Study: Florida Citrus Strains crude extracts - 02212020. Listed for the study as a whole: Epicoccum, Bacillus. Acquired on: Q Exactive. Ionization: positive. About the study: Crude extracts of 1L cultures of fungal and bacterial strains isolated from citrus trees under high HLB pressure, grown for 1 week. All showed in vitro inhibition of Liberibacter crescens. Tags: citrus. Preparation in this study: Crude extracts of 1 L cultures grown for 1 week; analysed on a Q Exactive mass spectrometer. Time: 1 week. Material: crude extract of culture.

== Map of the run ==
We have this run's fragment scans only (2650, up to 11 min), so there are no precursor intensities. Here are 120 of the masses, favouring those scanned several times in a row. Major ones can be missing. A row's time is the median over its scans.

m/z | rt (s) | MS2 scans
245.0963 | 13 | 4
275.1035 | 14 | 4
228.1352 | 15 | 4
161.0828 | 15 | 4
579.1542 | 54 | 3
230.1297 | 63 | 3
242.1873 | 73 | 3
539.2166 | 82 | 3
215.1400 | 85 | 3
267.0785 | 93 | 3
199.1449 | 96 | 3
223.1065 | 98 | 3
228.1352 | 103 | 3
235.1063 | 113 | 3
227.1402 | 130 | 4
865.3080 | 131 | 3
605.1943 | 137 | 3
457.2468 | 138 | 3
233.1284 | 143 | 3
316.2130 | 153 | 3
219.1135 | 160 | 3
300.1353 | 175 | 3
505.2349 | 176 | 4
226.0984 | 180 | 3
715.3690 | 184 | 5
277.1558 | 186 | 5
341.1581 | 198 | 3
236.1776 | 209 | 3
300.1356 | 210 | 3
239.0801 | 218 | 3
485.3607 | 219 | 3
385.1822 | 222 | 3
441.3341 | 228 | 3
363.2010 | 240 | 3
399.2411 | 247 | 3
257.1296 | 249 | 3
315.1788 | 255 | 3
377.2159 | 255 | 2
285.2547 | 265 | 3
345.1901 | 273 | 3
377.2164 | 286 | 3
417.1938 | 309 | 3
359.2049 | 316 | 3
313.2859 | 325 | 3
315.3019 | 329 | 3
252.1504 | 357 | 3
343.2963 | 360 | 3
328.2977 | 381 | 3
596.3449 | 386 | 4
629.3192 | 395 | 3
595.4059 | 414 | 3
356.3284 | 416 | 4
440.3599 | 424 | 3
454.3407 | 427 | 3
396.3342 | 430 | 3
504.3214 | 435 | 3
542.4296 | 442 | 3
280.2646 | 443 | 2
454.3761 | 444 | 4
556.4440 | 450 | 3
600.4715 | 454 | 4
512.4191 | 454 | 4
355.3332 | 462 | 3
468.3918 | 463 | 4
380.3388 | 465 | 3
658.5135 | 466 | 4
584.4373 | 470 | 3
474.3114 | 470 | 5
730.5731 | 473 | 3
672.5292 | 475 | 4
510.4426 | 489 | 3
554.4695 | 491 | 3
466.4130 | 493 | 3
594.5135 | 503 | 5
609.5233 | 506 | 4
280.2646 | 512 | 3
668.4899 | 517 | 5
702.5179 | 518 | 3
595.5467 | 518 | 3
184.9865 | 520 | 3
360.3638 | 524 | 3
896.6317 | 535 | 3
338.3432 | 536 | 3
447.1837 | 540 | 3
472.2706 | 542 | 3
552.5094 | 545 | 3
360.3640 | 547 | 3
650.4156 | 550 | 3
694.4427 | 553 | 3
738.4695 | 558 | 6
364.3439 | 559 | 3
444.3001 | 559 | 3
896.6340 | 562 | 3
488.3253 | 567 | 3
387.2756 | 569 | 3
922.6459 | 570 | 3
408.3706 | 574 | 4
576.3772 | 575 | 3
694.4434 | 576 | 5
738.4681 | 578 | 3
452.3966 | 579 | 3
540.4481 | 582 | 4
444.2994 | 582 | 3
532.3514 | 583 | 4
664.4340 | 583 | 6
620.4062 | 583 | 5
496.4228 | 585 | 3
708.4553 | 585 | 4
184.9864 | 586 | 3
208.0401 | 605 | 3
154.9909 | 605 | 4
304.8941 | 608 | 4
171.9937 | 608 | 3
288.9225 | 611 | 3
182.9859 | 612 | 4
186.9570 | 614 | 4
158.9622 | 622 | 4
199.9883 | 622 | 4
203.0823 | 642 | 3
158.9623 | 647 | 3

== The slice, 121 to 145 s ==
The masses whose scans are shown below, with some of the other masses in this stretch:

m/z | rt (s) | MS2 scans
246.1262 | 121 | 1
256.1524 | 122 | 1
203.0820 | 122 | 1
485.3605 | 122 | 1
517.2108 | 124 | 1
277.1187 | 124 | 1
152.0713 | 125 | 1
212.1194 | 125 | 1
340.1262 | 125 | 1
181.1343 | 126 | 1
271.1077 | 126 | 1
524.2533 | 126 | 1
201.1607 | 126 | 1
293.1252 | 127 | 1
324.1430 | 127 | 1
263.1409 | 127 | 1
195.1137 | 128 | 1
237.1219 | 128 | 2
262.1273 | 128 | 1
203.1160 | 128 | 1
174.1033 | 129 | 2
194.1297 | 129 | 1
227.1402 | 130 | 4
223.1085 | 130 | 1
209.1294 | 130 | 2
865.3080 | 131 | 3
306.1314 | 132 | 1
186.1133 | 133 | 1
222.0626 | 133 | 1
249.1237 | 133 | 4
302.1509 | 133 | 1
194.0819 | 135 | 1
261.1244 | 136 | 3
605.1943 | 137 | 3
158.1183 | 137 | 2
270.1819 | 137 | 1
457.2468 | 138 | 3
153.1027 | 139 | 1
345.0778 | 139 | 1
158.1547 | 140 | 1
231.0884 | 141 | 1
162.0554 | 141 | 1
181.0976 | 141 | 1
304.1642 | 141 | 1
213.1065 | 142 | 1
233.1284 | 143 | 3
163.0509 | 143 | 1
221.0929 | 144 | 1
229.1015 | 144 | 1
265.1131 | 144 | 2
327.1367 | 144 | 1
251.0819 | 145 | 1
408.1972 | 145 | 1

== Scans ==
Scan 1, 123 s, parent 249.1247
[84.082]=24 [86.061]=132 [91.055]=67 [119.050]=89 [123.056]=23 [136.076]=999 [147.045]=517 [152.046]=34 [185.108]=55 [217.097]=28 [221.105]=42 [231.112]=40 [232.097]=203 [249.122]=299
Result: Ion C13H17N2O3+, likely [M+H]+ of C13H16N2O3; structure open. Likely class: Carboxylic acids and derivatives.
Possible structures for C13H16N2O3 [M+H]+ (probability): NC(Cc1ccc(O)cc1)C(=O)N1CCCC1=O (in silico): 20% | C=C(C)C(=O)NC(=O)C(N)Cc1ccc(O)cc1: 6% | not listed: 74%
Fragment ions: 86.061 C4H8NO+ | 91.055 C7H7+ | 119.050 C8H7O+ | 136.076 C8H10NO+ | 147.045 C9H7O2+ | 185.108 C12H13N2+ | 232.097 C13H14NO3+ | 249.122 C13H17N2O3+ (precursor)

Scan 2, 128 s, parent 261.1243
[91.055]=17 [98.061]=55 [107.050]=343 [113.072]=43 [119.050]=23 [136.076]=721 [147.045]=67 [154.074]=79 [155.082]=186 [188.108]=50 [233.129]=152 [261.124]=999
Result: Tentative: cyclo(tyrosyl-prolyl) (C14H16N2O3, [M+H]+), O=C1NC(Cc2ccc(O)cc2)C(=O)N2CCCC12, or a close isomer. (Carboxylic acids and derivatives).
Fragment ions: 98.061 C5H8NO+ | 107.050 C7H7O+ | 113.072 C5H9N2O+ | 119.050 C8H7O+ | 136.076 C8H10NO+ | 147.045 C9H7O2+ | 154.074 C7H10N2O2+• | 155.082 C7H11N2O2+ | 188.108 C12H14NO+ | 233.129 C13H17N2O2+ | 261.124 C14H17N2O3+ (precursor)

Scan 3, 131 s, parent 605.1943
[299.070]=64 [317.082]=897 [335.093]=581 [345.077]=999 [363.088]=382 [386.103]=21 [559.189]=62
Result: Candidate ion formulas, none certain: C35H29N2O8+ 0.58; C27H33N4O10S+ 0.16. If right, neutral C35H28N2O8, [M+H]+. If C35H29N2O8+: assigned product ions: 559.189 C34H27N2O6+, 363.088 C21H15O6+, 345.077 C21H13O5+, 335.093 C20H15O5+, 317.082 C20H13O4+. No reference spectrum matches.

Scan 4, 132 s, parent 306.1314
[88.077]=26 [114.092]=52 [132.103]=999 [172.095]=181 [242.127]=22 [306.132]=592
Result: Small ions: 132.103 C6H14NO2+, 114.092 C6H12NO+. Formula: undetermined. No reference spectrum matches.

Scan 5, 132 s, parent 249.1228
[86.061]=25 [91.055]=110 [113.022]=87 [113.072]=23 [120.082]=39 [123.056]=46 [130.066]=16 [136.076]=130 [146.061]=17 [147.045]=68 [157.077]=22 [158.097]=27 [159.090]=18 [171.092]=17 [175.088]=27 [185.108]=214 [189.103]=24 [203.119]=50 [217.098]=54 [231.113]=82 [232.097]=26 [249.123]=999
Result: Losses from the precursor: NH3 to 232.097, H2O to 231.113, CH4O to 217.098, CH2O2 to 203.119. Small ions: 171.092 C11H11N2+, 158.097 C11H12N+, 157.077 C10H9N2+, 136.076 C8H10NO+, 130.066 C9H8N+, 123.056 C6H7N2O+, 120.082 C8H10N+, 113.072 C5H9N2O+, 91.055 C7H7+, 86.061 C4H8NO+. Formula: undetermined. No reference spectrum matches.

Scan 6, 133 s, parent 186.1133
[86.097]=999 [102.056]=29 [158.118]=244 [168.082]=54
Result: Best ion formula, uncertain: C9H16NO3+.
Fragment ions: 86.097 C5H12N+ | 158.118 C8H16NO2+

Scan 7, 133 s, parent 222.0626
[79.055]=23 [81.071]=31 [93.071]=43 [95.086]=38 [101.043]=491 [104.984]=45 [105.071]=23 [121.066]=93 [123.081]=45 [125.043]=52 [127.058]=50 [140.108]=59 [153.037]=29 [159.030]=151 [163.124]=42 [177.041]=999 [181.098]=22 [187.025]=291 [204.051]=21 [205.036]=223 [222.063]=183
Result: Composition C8H16NO2S2+; not identified further. Likely class: Dithiolanes.
Fragment ions: 93.071 C7H9+ | 101.043 C5H9S+ | 104.984 C3H5S2+ | 121.066 C8H9O+ | 123.081 C8H11O+ | 125.043 C7H9S+ | 127.058 C7H11S+ | 140.108 C8H14NO+ | 159.030 C7H11S2+ | 177.041 C7H13OS2+ | 187.025 C8H11OS2+ | 205.036 C8H13O2S2+ | 222.063 C8H16NO2S2+ (precursor)

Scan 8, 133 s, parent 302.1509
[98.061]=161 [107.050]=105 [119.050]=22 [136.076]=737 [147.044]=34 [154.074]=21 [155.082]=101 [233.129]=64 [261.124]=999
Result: Best ion formula, uncertain: C16H20N3O3+.
Fragment ions: 98.061 C5H8NO+ | 107.050 C7H7O+ | 136.076 C8H10NO+ | 155.082 C7H11N2O2+ | 233.129 C13H17N2O2+ | 261.124 C14H17N2O3+

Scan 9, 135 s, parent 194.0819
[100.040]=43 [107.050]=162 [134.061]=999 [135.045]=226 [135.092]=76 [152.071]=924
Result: Ion C10H12NO3+, likely [M+H]+ of C10H11NO3; structure open.
Possible structures for C10H11NO3 [M+H]+ (probability): N-[2-(4-Hydroxyphenyl)-2-oxoethyl]acetamide, CC(=O)NCC(=O)c1ccc(O)cc1: 19% | N-acetyl-2-(4-hydroxyphenyl)acetamide, CC(=O)NC(=O)Cc1ccc(O)cc1: 3% | not listed: 78%
Fragment ions: 100.040 C4H6NO2+ | 107.050 C7H7O+ | 134.061 C8H8NO+ | 135.045 C8H7O2+ | 152.071 C8H10NO2+

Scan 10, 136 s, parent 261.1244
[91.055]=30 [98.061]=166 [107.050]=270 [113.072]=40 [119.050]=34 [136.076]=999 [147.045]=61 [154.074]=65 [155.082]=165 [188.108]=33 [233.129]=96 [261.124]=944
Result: [M+H]+, C14H16N2O3, O=C1NC(Cc2ccc(O)cc2)C(=O)N2CCCC12, cyclo(tyrosyl-prolyl) [level 2]. Compound class: Carboxylic acids and derivatives.
Fragment ions: 98.061 C5H8NO+ | 107.050 C7H7O+ hydroxybenzyl | 113.072 C5H9N2O+ | 119.050 C8H7O+ | 136.076 C8H10NO+ tyrosine immonium | 147.045 C9H7O2+ | 155.082 C7H11N2O2+ (*C1NC(=O)C2CCCN2C1=O) | 188.108 C12H14NO+ | 233.129 C13H17N2O2+ | 261.124 C14H17N2O3+ (precursor)

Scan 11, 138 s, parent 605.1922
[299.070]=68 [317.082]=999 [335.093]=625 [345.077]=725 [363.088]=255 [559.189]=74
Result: Candidate ion formulas, none certain: C33H30N2NaO8+ 0.40. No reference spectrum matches.

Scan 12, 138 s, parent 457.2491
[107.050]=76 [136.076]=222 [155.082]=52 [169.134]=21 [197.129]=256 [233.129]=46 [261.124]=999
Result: Tentatively Mabetailiamide, CC(C)C1NC(=O)C2CCCN2C(=O)C(Cc2ccc(O)cc2)NC(=O)C2CCCN2C1=O or a related isomer (C24H32N4O5, [M+H]+). Likely class: Carboxylic acids and derivatives.
Fragment ions: 107.050 C7H7O+ | 136.076 C8H10NO+ | 155.082 C7H11N2O2+ | 197.129 C10H17N2O2+ | 233.129 C13H17N2O2+ | 261.124 C14H17N2O3+

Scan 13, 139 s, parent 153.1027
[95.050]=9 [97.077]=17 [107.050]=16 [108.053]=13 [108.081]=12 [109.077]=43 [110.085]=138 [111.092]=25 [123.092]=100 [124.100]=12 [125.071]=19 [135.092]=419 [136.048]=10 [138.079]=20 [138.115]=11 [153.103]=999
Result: Composition C8H13N2O+; not identified further. Likely class: Diazines.
Fragment ions: 109.077 C6H9N2+ | 111.092 C6H11N2+ | 123.092 C7H11N2+ | 125.071 C6H9N2O+ | 135.092 C8H11N2+ | 153.103 C8H13N2O+ (precursor)

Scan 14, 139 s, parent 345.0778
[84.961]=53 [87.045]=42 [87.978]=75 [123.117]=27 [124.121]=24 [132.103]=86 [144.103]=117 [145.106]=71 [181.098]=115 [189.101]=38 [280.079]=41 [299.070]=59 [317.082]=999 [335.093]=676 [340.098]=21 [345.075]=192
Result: Losses from the precursor: CO to 317.082. Small ions: 144.103 C7H14NO2+, 132.103 C6H14NO2+. Formula: undetermined. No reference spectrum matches.

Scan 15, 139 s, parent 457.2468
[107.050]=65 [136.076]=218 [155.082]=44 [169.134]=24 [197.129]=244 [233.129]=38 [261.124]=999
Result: Tentatively Mabetailiamide, CC(C)C1NC(=O)C2CCCN2C(=O)C(Cc2ccc(O)cc2)NC(=O)C2CCCN2C1=O or a related isomer (C24H32N4O5, [M+H]+). Likely class: Carboxylic acids and derivatives.
Fragment ions: 107.050 C7H7O+ | 136.076 C8H10NO+ | 155.082 C7H11N2O2+ | 197.129 C10H17N2O2+ | 261.124 C14H17N2O3+

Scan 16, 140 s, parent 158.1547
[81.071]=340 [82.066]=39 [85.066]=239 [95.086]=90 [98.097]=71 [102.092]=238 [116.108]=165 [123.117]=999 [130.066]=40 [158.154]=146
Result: Ion C9H20NO+, likely [M+H]+ of C9H19NO; structure open.
Possible structures for C9H19NO [M+H]+ (probability): 2,2,6,6-Tetramethyl-4-piperidinol, CC1(C)CC(O)CC(C)(C)N1: 46% | 3-amino-3,5,5-trimethylcyclohexan-1-ol, CC1(C)CC(O)CC(C)(N)C1: 10% | not listed: 44%
Fragment ions: 81.071 C6H9+ | 85.066 C5H9O+ | 95.086 C7H11+ | 98.097 C6H12N+ | 102.092 C5H12NO+ | 116.108 C6H14NO+ | 123.117 C9H15+ | 158.154 C9H20NO+ (precursor)

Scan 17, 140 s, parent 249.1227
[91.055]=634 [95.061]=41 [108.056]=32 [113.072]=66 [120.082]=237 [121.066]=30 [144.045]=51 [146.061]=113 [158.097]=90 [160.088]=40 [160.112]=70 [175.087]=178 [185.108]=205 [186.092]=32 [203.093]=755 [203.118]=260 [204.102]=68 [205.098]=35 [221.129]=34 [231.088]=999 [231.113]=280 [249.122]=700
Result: Best ion formula, uncertain: C11H18N2NaO3+. Another ion of the same compound would help confirm this.
Fragment ions: 91.055 C7H7+ | 95.061 C5H7N2+ | 113.072 C5H9N2O+ | 120.082 C8H10N+ | 144.045 C9H6NO+ | 146.061 C9H8NO+ | 158.097 C11H12N+ | 160.112 C11H14N+ | 175.087 C10H11N2O+ | 203.093 C10H14NNaO2+• | 249.122 C11H18N2NaO3+ (precursor)

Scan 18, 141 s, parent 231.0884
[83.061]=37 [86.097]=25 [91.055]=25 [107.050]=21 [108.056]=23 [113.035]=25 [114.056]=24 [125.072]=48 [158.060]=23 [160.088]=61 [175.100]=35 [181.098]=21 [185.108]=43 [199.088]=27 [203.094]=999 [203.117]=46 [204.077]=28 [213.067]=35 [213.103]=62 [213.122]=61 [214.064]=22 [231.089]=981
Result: Ion C11H11N4O2+, likely [M+H]+ of C11H10N4O2; structure open.
Possible structures for C11H10N4O2 [M+H]+ (probability): O=c1[nH]nc2n(c1=O)CCN2c1ccccc1: 38% | CC1C(=O)NC2=Nc3ccccc3C(=O)NN21: 15% | not listed: 47%
Fragment ions: 160.088 C9H10N3+ | 203.094 C10H11N4O+ | 231.089 C11H11N4O2+ (precursor)

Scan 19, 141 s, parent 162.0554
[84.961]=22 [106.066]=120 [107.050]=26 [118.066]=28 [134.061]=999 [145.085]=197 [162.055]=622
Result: Ion C9H8NO2+, likely [M+H]+ of C9H7NO2; structure open.
Possible structures for C9H7NO2 [M+H]+ (probability): 6-Amino-2H-chromen-2-one, Nc1ccc2oc(=O)ccc2c1: 14% | 3-Aminocoumarin, Nc1cc2ccccc2oc1=O: 4% | not listed: 82%
Fragment ions: 106.066 C7H8N+ | 134.061 C8H8NO+ | 162.055 C9H8NO2+ (precursor)

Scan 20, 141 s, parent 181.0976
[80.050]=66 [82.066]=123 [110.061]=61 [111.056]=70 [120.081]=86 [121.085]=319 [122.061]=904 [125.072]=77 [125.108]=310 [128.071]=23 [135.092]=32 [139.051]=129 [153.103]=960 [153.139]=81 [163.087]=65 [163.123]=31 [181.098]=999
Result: Composition C9H13N2O2+; not identified further. May be an in-source fragment.
Fragment ions: 80.050 C5H6N+ | 82.066 C5H8N+ | 110.061 C6H8NO+ | 111.056 C5H7N2O+ | 120.081 C8H10N+ | 122.061 C7H8NO+ | 125.072 C6H9N2O+ | 125.108 C7H13N2+ | 139.051 C6H7N2O2+ | 153.103 C8H13N2O+ | 163.087 C9H11N2O+ | 181.098 C9H13N2O2+ (precursor)

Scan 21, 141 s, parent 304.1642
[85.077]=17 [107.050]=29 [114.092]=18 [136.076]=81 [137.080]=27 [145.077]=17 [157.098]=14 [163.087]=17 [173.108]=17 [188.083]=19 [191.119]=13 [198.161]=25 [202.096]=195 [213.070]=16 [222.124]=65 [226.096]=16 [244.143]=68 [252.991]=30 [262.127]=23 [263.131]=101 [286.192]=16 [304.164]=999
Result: Ion C14H23N3NaO3+, likely [M+Na]+ of C14H23N3O3; structure open.
Fragment ions: 85.077 C4H9N2+ | 107.050 C7H7O+ | 114.092 C6H12NO+ | 136.076 C8H10NO+ | 145.077 C9H9N2+ | 157.098 C7H13N2O2+ | 163.087 C9H11N2O+ | 173.108 C11H13N2+ | 191.119 C11H15N2O+ | 198.161 C10H20N3O+ | 202.096 C9H13N3NaO+ | 222.124 C11H16N3O2+ | 244.143 C12H19N3NaO+ | 304.164 C14H23N3NaO3+ (precursor)

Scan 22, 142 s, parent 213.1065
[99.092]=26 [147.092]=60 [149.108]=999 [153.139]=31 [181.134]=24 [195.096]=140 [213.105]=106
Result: Ion C10H17N2OS+, likely [M+H]+ of C10H16N2OS; structure open.
Fragment ions: 147.092 C9H11N2+ | 149.108 C9H13N2+ | 195.096 C10H15N2S+ | 213.105 C10H17N2OS+ (precursor)

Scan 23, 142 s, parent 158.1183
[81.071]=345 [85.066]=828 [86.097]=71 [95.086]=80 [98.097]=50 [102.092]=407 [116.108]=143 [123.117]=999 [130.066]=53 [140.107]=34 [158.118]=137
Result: Ion C8H16NO2+, likely [M+H]+ of C8H15NO2; structure open.
Fragment ions: 81.071 C6H9+ | 85.066 C5H9O+ | 86.097 C5H12N+ | 95.086 C7H11+ | 98.097 C6H12N+ | 102.092 C5H12NO+ | 116.108 C6H14NO+ | 158.118 C8H16NO2+ (precursor)

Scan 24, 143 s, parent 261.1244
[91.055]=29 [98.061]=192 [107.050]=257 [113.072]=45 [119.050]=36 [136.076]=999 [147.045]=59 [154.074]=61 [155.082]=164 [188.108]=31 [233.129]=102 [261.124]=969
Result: [M+H]+ of cyclo(tyrosyl-prolyl) (C14H16N2O3); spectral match. O=C1NC(Cc2ccc(O)cc2)C(=O)N2CCCC12. Class: Organic acids and derivatives / Carboxylic acids and derivatives.
Fragment ions: 98.061 C5H8NO+ | 107.050 C7H7O+ hydroxybenzyl | 113.072 C5H9N2O+ | 119.050 C8H7O+ | 136.076 C8H10NO+ tyrosine immonium | 147.045 C9H7O2+ | 155.082 C7H11N2O2+ (*C1NC(=O)C2CCCN2C1=O) | 188.108 C12H14NO+ | 233.129 C13H17N2O2+ | 261.124 C14H17N2O3+ (precursor)

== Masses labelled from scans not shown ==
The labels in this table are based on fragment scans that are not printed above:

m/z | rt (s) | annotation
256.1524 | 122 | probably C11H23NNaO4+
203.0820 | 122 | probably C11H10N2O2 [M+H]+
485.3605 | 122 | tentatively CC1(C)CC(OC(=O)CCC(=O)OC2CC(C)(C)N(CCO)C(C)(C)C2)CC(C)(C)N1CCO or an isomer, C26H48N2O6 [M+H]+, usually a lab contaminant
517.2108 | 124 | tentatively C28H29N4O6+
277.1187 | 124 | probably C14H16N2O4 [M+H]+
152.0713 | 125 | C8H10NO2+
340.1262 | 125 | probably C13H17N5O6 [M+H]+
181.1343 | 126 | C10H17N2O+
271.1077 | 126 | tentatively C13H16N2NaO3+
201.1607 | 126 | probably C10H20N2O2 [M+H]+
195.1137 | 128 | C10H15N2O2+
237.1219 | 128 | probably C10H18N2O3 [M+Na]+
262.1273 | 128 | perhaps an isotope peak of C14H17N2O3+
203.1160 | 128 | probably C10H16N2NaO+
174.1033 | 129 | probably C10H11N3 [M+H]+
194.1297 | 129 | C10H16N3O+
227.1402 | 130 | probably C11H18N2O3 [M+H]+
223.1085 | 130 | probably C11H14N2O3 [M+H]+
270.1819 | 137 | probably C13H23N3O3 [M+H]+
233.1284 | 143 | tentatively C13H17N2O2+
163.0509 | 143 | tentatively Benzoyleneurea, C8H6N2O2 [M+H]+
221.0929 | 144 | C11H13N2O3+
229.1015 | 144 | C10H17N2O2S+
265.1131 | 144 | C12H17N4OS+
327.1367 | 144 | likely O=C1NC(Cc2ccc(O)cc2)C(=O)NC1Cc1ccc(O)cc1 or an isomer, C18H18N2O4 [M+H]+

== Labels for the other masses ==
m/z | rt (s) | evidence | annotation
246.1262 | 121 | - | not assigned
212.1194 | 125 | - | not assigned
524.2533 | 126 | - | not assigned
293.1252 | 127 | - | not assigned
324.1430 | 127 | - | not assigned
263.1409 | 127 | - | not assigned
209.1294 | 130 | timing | probably [M+H-H2O]+ of the molecule that gives 227.1402 (C11H18N2O3)
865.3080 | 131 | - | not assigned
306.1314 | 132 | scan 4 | not assigned
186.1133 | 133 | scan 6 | tentatively C9H16NO3+
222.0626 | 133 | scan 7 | C8H16NO2S2+
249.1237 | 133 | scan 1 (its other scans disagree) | probably C13H16N2O3 [M+H]+
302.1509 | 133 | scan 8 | tentatively C16H20N3O3+
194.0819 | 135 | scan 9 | probably C10H11NO3 [M+H]+
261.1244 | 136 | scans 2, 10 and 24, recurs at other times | putatively cyclo(tyrosyl-prolyl), C14H16N2O3 [M+H]+ (perhaps background, or a peak's tail)
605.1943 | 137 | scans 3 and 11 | not assigned
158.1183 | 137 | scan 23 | probably C8H15NO2 [M+H]+
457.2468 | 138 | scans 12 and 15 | tentatively Mabetailiamide or an isomer, C24H32N4O5 [M+H]+
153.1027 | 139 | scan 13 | C8H13N2O+
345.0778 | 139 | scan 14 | not assigned
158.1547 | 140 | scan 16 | probably C9H19NO [M+H]+
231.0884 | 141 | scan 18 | probably C11H10N4O2 [M+H]+
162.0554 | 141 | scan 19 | probably C9H7NO2 [M+H]+
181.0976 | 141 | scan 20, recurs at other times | C9H13N2O2+ (perhaps background, or a peak's tail)
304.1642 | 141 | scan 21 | probably C14H23N3O3 [M+Na]+
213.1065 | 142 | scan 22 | probably C10H16N2OS [M+H]+
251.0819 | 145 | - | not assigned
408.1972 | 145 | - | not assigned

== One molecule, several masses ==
- At 130 s, 2 masses probably come from one molecule, C11H18N2O3: 227.1402 [M+H]+ and 209.1294 [M+H-H2O]+.